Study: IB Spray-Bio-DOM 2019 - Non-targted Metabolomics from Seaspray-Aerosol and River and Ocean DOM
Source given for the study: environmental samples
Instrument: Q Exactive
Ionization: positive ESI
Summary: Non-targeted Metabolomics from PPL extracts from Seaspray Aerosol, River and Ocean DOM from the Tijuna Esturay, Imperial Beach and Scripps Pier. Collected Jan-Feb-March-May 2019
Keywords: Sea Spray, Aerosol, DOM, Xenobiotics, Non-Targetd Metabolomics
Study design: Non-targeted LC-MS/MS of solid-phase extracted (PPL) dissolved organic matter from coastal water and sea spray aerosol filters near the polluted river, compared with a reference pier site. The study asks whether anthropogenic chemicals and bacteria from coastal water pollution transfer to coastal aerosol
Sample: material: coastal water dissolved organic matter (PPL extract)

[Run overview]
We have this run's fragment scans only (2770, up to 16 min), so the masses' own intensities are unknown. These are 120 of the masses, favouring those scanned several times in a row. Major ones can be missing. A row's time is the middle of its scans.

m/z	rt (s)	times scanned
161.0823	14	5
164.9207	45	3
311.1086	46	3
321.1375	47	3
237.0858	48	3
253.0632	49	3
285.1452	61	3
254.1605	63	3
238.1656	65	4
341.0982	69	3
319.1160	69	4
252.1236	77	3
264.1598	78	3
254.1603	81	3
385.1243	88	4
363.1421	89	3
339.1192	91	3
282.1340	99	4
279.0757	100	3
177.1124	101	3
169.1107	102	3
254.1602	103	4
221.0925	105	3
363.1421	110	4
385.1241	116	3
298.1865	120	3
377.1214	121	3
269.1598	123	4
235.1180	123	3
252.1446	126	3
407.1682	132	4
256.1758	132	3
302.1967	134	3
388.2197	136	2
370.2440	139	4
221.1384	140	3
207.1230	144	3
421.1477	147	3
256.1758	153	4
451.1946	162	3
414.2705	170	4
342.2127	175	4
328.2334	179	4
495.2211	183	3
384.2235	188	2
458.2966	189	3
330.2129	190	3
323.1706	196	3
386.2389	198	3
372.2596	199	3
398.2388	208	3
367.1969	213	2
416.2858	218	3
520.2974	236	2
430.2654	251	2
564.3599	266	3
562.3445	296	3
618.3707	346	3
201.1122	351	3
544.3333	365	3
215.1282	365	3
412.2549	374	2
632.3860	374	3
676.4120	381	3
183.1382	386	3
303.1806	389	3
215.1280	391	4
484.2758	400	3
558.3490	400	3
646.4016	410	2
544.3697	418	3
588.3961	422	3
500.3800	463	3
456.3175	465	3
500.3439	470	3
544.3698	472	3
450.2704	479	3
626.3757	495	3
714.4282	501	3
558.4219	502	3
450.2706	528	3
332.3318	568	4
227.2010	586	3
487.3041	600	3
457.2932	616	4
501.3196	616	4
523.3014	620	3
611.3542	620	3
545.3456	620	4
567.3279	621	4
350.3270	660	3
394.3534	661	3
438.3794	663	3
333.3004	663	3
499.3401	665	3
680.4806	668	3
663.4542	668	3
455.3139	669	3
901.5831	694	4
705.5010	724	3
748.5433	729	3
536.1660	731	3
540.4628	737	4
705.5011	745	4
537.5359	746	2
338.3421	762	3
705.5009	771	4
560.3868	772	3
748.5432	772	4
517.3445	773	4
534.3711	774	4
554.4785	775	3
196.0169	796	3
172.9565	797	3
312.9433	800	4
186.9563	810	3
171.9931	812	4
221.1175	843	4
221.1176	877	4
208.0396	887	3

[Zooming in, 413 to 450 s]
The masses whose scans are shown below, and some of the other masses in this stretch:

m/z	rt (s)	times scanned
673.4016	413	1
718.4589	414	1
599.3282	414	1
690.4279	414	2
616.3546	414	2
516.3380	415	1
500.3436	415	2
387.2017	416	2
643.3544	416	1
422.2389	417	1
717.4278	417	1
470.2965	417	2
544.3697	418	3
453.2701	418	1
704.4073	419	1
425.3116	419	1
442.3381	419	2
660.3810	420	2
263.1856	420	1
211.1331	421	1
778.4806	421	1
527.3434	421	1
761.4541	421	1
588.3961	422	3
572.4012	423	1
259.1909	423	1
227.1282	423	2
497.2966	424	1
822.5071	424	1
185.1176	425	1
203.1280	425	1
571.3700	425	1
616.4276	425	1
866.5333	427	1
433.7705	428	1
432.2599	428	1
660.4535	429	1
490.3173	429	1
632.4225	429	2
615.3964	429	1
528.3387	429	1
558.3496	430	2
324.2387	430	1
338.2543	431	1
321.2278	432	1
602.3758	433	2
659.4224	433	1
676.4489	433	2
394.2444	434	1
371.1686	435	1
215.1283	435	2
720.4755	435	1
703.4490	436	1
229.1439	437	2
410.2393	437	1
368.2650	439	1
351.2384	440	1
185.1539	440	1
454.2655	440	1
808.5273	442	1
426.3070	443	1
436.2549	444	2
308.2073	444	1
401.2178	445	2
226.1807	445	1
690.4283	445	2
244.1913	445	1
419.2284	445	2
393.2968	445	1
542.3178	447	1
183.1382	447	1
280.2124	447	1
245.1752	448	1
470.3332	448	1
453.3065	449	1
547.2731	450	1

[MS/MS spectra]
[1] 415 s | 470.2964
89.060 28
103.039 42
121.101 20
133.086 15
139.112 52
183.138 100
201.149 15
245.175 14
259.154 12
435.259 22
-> Precursor loses H2O + NH3 to 435.259. Likely formula C21H40O10 ([M+NH4]+, ion C21H44NO10+). Confidence 0.85.

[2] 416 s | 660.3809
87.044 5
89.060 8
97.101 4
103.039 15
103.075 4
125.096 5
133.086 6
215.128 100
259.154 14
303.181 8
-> Likely formula C29H54O15 ([M+NH4]+, ion C29H58NO15+). Confidence 0.99. Likely class: Carboxylic acids and derivatives.
Ranked candidates for C29H54O15 [M+NH4]+: O=C(O)CCCCCCCC(=O)OCCOCCOCCOCCOCCOCCOCCOCCOCCOCC(=O)O (in silico) 22%; something else 78%

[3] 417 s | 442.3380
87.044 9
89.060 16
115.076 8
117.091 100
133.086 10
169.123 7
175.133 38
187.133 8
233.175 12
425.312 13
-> Precursor loses NH3 to 425.312. Tentatively PPG (7), CC(O)COC(C)COC(C)COC(C)COC(C)COC(C)COC(C)CO (C21H44O8, [M+NH4]+). Confidence 0.65. Likely class: Organooxygen compounds.
Ranked candidates for C21H44O8 [M+NH4]+: PPG (7), CC(O)COC(C)COC(C)COC(C)COC(C)COC(C)COC(C)CO 65%; CC(O)COCC(C)OCC(C)OCC(C)OCC(C)OCC(C)OCC(C)O 4%; something else 31%

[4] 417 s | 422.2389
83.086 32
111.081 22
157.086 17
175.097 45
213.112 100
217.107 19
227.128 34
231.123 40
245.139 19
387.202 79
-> Precursor loses H2O + NH3 to 387.202. Ion formula probably C19H36NO9+.

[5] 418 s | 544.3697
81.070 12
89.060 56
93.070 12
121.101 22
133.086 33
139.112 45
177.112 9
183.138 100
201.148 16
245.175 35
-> Likely formula C25H50O11 ([M+NH4]+, ion C25H54NO11+). Confidence 0.99.

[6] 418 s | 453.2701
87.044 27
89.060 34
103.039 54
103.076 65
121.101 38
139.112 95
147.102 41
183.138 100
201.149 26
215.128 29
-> Comes out with scan 1, and together they fit one molecule, C21H40O10, as [M+NH4]+ there and [M+H]+ here. That would make the ion C21H41O10+.

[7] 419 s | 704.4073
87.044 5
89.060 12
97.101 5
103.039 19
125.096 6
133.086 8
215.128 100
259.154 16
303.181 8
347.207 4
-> Likely formula C31H58O16 ([M+NH4]+, ion C31H62NO16+). Confidence 0.96. Likely class: Carboxylic acids and derivatives.
Ranked candidates for C31H58O16 [M+NH4]+: O=C(O)CCCCCCCC(=O)OCCOCCOCCOCCOCCOCCOCCOCCOCCOCCOCC(=O)O (in silico) 22%; something else 78%

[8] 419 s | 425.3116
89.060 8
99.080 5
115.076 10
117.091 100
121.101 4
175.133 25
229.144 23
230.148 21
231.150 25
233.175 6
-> Appears at about the same time as scan 3, and together they fit one molecule, C21H44O8, as [M+NH4]+ there and [M+H]+ here. Likely PPG (7), CC(O)COC(C)COC(C)COC(C)COC(C)COC(C)COC(C)CO or a close isomer (C21H44O8, [M+H]+). Confidence 0.72. Likely class: Organooxygen compounds.
Ranked candidates for C21H44O8 [M+H]+: PPG (7), CC(O)COC(C)COC(C)COC(C)COC(C)COC(C)COC(C)CO 32%; OCCCOCCCOCCCOCCCOCCCOCCCOCCCO 5%; CC(O)COCC(C)OCC(C)OCC(C)OCC(C)OCC(C)OCC(C)O 4%; something else 59%

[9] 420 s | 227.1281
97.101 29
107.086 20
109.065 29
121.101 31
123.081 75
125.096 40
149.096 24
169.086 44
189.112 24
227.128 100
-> Ion formula C12H19O4+; adduct and structure open. Confidence 1.00.

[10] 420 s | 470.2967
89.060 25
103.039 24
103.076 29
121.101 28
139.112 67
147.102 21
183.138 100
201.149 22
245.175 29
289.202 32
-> Likely formula C21H40O10 ([M+NH4]+, ion C21H44NO10+). Confidence 0.97.

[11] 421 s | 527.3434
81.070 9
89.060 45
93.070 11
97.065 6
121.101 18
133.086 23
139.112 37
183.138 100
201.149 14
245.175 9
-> Elutes with scan 5, and together they fit one molecule, C25H50O11, as [M+NH4]+ there and [M+H]+ here. The ion is then C25H51O11+.

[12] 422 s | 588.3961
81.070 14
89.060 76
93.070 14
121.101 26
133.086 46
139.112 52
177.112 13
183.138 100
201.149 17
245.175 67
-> Likely formula C27H54O12 ([M+NH4]+, ion C27H58NO12+). Confidence 0.99.

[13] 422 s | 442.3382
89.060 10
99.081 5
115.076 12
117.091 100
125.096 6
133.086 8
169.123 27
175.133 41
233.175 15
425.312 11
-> Elutes with scan 8, and the two masses fit one molecule, C21H44O8, as [M+H]+ there and [M+NH4]+ here. Precursor loses NH3 to 425.312. Tentatively PPG (7), CC(O)COC(C)COC(C)COC(C)COC(C)COC(C)COC(C)CO (C21H44O8, [M+NH4]+). Confidence 0.65. Likely class: Organooxygen compounds.
Ranked candidates for C21H44O8 [M+NH4]+: PPG (7), CC(O)COC(C)COC(C)COC(C)COC(C)COC(C)COC(C)CO 65%; CC(O)COCC(C)OCC(C)OCC(C)OCC(C)OCC(C)OCC(C)O 4%; something else 31%

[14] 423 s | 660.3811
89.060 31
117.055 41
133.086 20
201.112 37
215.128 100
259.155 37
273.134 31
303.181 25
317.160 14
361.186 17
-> Likely formula C29H54O15 ([M+NH4]+, ion C29H58NO15+). Confidence 0.91. Likely class: Carboxylic acids and derivatives. A better scan would help confirm this.
Ranked candidates for C29H54O15 [M+NH4]+: O=C(O)CCCCCCCC(=O)OCCOCCOCCOCCOCCOCCOCCOCCOCCOCC(=O)O (in silico) 19%; something else 81%

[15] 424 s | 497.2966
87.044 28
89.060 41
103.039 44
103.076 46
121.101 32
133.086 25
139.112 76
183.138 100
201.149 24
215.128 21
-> Ion formula probably C23H45O11+. Confidence 0.55.
Ranked candidates for C23H44O11 [M+H]+: CCCCCCC(=O)OCCOCCOCCOCCOCCOCCOCCOCC(=O)O 10%; C=CCOCCOCCOCCOCCOCCOCCOCCOCCOCCC(=O)OC 4%; something else 86%

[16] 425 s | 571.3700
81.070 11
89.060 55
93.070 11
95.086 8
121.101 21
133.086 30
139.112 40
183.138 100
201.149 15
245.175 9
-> Elutes with scan 12, and together they fit one molecule, C27H54O12, as [M+NH4]+ there and [M+H]+ here. The ion is then C27H55O12+.

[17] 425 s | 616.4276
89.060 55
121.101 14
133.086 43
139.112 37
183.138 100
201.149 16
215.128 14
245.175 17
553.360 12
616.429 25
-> Ion formula probably C29H62NO12+. Confidence 0.57.

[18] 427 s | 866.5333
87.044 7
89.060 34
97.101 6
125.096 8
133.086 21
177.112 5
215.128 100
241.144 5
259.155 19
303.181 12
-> Likely formula C39H76O19 ([M+NH4]+, ion C39H80NO19+). Confidence 0.96.
Ranked candidates for C39H76O19 [M+NH4]+: O=C(O)CCCCCCCC(=O)OCCOCCOCCOCCOCCOCCOCCOCCOCCOCCOCCOCCOCCOCCOCCO (in silico) 20%; something else 80%

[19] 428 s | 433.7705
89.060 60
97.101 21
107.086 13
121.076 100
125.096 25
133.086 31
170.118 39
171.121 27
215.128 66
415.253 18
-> By mass alone: 170.118 C9H16NO2+, 125.096 C8H13O+, 107.086 C8H11+, 97.101 C7H13+, 89.060 C4H9O2+.

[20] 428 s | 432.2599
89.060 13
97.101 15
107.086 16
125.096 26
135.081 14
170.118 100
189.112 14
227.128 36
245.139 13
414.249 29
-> Ion formula C21H38NO8+; adduct and structure open. Confidence 0.93.

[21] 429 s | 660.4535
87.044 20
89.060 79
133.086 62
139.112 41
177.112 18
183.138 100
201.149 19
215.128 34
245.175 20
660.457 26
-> Ion formula probably C31H66NO13+. Confidence 0.58.

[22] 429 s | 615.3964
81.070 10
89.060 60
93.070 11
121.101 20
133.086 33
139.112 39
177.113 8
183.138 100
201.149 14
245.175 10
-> Ion formula C29H59O13+; adduct and structure open. Confidence 0.98.

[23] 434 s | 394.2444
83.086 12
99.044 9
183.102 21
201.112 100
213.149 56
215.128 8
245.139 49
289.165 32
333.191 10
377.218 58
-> Ion formula probably C18H36NO8+. This ion alone may not settle the call. Confidence 0.62.

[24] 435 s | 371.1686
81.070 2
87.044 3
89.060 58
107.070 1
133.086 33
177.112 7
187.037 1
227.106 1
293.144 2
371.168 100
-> Likely formula C16H28O8 ([M+Na]+, ion C16H28NaO8+). This ion alone may not settle the call. Confidence 0.71.

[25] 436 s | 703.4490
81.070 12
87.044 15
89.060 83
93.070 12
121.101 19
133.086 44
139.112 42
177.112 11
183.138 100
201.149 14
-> Ion formula C33H67O15+; adduct and structure open. This ion alone may not settle the call. Confidence 0.92.

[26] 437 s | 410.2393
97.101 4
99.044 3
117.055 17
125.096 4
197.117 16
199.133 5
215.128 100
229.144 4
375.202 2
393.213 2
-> Likely formula C18H32O9 ([M+NH4]+, ion C18H36NO9+). Confidence 0.95.

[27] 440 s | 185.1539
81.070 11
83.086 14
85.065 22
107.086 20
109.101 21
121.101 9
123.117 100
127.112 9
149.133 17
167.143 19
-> Ion formula C11H21O2+; adduct and structure open. Confidence 1.00.

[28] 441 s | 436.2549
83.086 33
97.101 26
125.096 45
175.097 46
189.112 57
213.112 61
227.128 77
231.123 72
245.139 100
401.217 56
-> Precursor loses H2O + NH3 to 401.217. Ion formula probably C20H38NO9+.

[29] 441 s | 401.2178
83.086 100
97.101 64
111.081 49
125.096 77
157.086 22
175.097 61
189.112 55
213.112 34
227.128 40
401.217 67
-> Ion formula probably C20H33O8+. Confidence 0.70.

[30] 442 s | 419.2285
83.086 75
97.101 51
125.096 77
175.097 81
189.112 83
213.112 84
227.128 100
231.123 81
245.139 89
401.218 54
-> Precursor loses H2O to 401.218. Ion formula probably C20H35O9+.

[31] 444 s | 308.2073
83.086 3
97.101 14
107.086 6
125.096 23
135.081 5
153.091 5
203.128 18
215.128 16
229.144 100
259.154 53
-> Likely formula C14H26O6 ([M+NH4]+, ion C14H30NO6+). Confidence 1.00.
Ranked candidates for C14H26O6 [M+NH4]+: 10-[2-(2-hydroxyethoxy)ethoxy]-10-oxodecanoic acid, O=C(O)CCCCCCCCC(=O)OCCOCCO 12%; COC(=O)CCCCCCCC(=O)OCCOCCO (in silico) 7%; something else 81%

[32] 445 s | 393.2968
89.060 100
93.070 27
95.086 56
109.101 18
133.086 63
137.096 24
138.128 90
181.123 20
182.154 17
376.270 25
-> Ion formula probably C19H41N2O6+. Confidence 0.52.

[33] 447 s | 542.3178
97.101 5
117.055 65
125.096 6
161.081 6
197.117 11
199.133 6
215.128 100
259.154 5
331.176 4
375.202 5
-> Likely formula C24H44O12 ([M+NH4]+, ion C24H48NO12+). Confidence 0.99. Likely class: Carboxylic acids and derivatives.

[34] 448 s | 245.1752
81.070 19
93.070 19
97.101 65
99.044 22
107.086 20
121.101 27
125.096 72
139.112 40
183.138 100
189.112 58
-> Precursor loses C4H8 to 189.112. Likely formula C13H24O4 ([M+H]+, ion C13H25O4+). Confidence 0.78.

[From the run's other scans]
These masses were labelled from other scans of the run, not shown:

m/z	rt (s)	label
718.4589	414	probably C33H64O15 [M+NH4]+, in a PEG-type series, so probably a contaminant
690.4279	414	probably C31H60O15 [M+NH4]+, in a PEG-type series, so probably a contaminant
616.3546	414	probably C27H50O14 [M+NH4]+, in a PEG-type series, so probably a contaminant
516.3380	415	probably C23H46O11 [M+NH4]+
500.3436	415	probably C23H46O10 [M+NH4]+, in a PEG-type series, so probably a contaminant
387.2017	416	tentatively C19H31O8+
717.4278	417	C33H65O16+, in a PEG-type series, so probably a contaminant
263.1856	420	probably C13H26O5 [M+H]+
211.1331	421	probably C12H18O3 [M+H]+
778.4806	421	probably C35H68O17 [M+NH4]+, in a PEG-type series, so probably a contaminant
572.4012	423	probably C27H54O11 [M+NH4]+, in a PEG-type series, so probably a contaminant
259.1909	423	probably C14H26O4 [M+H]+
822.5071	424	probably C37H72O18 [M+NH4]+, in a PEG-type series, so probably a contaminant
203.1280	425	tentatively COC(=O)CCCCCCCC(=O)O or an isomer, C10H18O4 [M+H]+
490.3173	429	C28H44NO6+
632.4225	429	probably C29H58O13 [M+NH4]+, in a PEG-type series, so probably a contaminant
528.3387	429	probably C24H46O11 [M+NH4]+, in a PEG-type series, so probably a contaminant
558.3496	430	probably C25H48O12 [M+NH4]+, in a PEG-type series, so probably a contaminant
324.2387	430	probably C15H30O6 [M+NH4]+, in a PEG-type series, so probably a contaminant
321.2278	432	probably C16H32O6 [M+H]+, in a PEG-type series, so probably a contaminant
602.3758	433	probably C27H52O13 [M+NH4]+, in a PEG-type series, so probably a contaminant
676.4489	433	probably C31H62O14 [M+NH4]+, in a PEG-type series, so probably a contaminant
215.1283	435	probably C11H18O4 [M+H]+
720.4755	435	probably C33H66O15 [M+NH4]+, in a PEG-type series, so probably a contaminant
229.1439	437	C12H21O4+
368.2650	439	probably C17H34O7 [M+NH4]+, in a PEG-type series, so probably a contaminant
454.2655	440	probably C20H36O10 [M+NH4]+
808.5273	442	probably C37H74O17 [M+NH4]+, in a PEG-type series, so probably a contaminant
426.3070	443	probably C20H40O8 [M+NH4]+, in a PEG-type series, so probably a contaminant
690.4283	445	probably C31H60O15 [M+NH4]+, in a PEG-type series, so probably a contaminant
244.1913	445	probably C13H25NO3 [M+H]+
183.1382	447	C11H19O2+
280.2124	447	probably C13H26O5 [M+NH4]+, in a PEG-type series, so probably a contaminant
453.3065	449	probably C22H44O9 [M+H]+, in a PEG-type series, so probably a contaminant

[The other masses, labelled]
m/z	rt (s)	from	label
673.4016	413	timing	probably [M+H]+ of the molecule that gives 690.4279 (C31H60O15), in a PEG-type series, so probably a contaminant
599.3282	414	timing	probably [M+H]+ of the molecule that gives 616.3546 (C27H50O14), in a PEG-type series, so probably a contaminant
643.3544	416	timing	probably [M+H]+ of the molecule that gives 660.3810 (C29H54O15), in a PEG-type series, so probably a contaminant
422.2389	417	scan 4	tentatively C19H36NO9+
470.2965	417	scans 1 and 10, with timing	probably [M+NH4]+ of the molecule that gives 453.2701 (C21H40O10), in a PEG-type series, so probably a contaminant
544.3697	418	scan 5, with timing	probably [M+NH4]+ of the molecule that gives 527.3434 (C25H50O11), in a PEG-type series, so probably a contaminant
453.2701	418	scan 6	probably C21H40O10 [M+H]+, in a PEG-type series, so probably a contaminant
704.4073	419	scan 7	probably C31H58O16 [M+NH4]+, in a PEG-type series, so probably a contaminant
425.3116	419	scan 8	likely PPG (7) or an isomer, C21H44O8 [M+H]+, usually a lab contaminant
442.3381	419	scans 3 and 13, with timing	probably [M+NH4]+ of the molecule that gives 425.3116 (likely PPG (7) or an isomer), usually a lab contaminant
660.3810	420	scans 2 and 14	probably C29H54O15 [M+NH4]+, in a PEG-type series, so probably a contaminant
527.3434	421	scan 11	probably C25H50O11 [M+H]+, in a PEG-type series, so probably a contaminant
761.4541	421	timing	probably [M+H]+ of the molecule that gives 778.4806 (C35H68O17), in a PEG-type series, so probably a contaminant
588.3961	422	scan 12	probably C27H54O12 [M+NH4]+, in a PEG-type series, so probably a contaminant
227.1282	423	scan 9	C12H19O4+
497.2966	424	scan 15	tentatively C23H45O11+, in a PEG-type series, so probably a contaminant
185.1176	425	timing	probably [M+H-H2O]+ of the molecule that gives 203.1280 (tentatively COC(=O)CCCCCCCC(=O)O or an isomer)
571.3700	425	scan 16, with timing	probably [M+H]+ of the molecule that gives 588.3961 (C27H54O12), in a PEG-type series, so probably a contaminant
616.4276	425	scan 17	tentatively C29H62NO12+, in a PEG-type series, so probably a contaminant
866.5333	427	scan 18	probably C39H76O19 [M+NH4]+, in a PEG-type series, so probably a contaminant
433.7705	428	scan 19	unassigned
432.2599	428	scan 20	C21H38NO8+
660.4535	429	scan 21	tentatively C31H66NO13+, in a PEG-type series, so probably a contaminant
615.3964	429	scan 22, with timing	probably [M+H]+ of the molecule that gives 632.4225 (C29H58O13), in a PEG-type series, so probably a contaminant
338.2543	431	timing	probably [M+NH4]+ of the molecule that gives 321.2278 (C16H32O6), in a PEG-type series, so probably a contaminant
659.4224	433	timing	probably [M+H]+ of the molecule that gives 676.4489 (C31H62O14), in a PEG-type series, so probably a contaminant
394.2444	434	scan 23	tentatively C18H36NO8+
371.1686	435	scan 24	probably C16H28O8 [M+Na]+
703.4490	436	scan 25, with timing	probably [M+H]+ of the molecule that gives 720.4755 (C33H66O15), in a PEG-type series, so probably a contaminant
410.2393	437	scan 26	probably C18H32O9 [M+NH4]+
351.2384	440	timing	probably [M+H]+ of the molecule that gives 368.2650 (C17H34O7), in a PEG-type series, so probably a contaminant
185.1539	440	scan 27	C11H21O2+
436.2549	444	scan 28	tentatively C20H38NO9+
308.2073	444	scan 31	probably C14H26O6 [M+NH4]+
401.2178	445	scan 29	tentatively C20H33O8+
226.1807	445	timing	probably [M+H-H2O]+ of the molecule that gives 244.1913 (C13H25NO3)
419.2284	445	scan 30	tentatively C20H35O9+
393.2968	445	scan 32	tentatively C19H41N2O6+
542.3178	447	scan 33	probably C24H44O12 [M+NH4]+
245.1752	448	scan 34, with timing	probably [M+H-H2O]+ of the molecule that gives 280.2124 (C13H26O5), in a PEG-type series, so probably a contaminant
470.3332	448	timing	probably [M+NH4]+ of the molecule that gives 453.3065 (C22H44O9), in a PEG-type series, so probably a contaminant
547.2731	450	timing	probably [M+Na]+ of the molecule that gives 542.3178 (C24H44O12)

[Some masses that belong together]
- At 414 s, 2 masses probably come from one molecule, C31H60O15, in a PEG-type series, so probably a contaminant: 690.4279 [M+NH4]+ and 673.4016 [M+H]+.
- At 414 s, 2 masses probably come from one molecule, C27H50O14, in a PEG-type series, so probably a contaminant: 616.3546 [M+NH4]+ and 599.3282 [M+H]+.
- At 418 s, 2 masses probably come from one molecule, C21H40O10, in a PEG-type series, so probably a contaminant: 453.2701 [M+H]+ and 470.2965 [M+NH4]+.
- At 419 s, 2 masses probably come from one molecule, likely PPG (7) or an isomer (C21H44O8), usually a lab contaminant: 425.3116 [M+H]+ and 442.3381 [M+NH4]+.
- At 420 s, 2 masses probably come from one molecule, C29H54O15, in a PEG-type series, so probably a contaminant: 660.3810 [M+NH4]+ and 643.3544 [M+H]+.
- At 421 s, 2 masses probably come from one molecule, C35H68O17, in a PEG-type series, so probably a contaminant: 778.4806 [M+NH4]+ and 761.4541 [M+H]+.
- At 421 s, 2 masses probably come from one molecule, C25H50O11, in a PEG-type series, so probably a contaminant: 527.3434 [M+H]+ and 544.3697 [M+NH4]+.
- At 422 s, 2 masses probably come from one molecule, C27H54O12, in a PEG-type series, so probably a contaminant: 588.3961 [M+NH4]+ and 571.3700 [M+H]+.
- At 425 s, 2 masses probably come from one molecule, tentatively COC(=O)CCCCCCCC(=O)O or an isomer (C10H18O4): 203.1280 [M+H]+ and 185.1176 [M+H-H2O]+.
- At 429 s, 2 masses probably come from one molecule, C29H58O13, in a PEG-type series, so probably a contaminant: 632.4225 [M+NH4]+ and 615.3964 [M+H]+.
- At 432 s, 2 masses probably come from one molecule, C16H32O6, in a PEG-type series, so probably a contaminant: 321.2278 [M+H]+ and 338.2543 [M+NH4]+.
- At 433 s, 2 masses probably come from one molecule, C31H62O14, in a PEG-type series, so probably a contaminant: 676.4489 [M+NH4]+ and 659.4224 [M+H]+.
- At 435 s, 2 masses probably come from one molecule, C33H66O15, in a PEG-type series, so probably a contaminant: 720.4755 [M+NH4]+ and 703.4490 [M+H]+.
- At 439 s, 2 masses probably come from one molecule, C17H34O7, in a PEG-type series, so probably a contaminant: 368.2650 [M+NH4]+ and 351.2384 [M+H]+.
- At 445 s, 2 masses probably come from one molecule, C13H25NO3: 244.1913 [M+H]+ and 226.1807 [M+H-H2O]+.
- At 447 s, 2 masses probably come from one molecule, C24H44O12: 542.3178 [M+NH4]+ and 547.2731 [M+Na]+.
- At 447 s, 2 masses probably come from one molecule, C13H26O5, in a PEG-type series, so probably a contaminant: 280.2124 [M+NH4]+ and 245.1752 [M+H-H2O]+.
- At 449 s, 2 masses probably come from one molecule, C22H44O9, in a PEG-type series, so probably a contaminant: 453.3065 [M+H]+ and 470.3332 [M+NH4]+.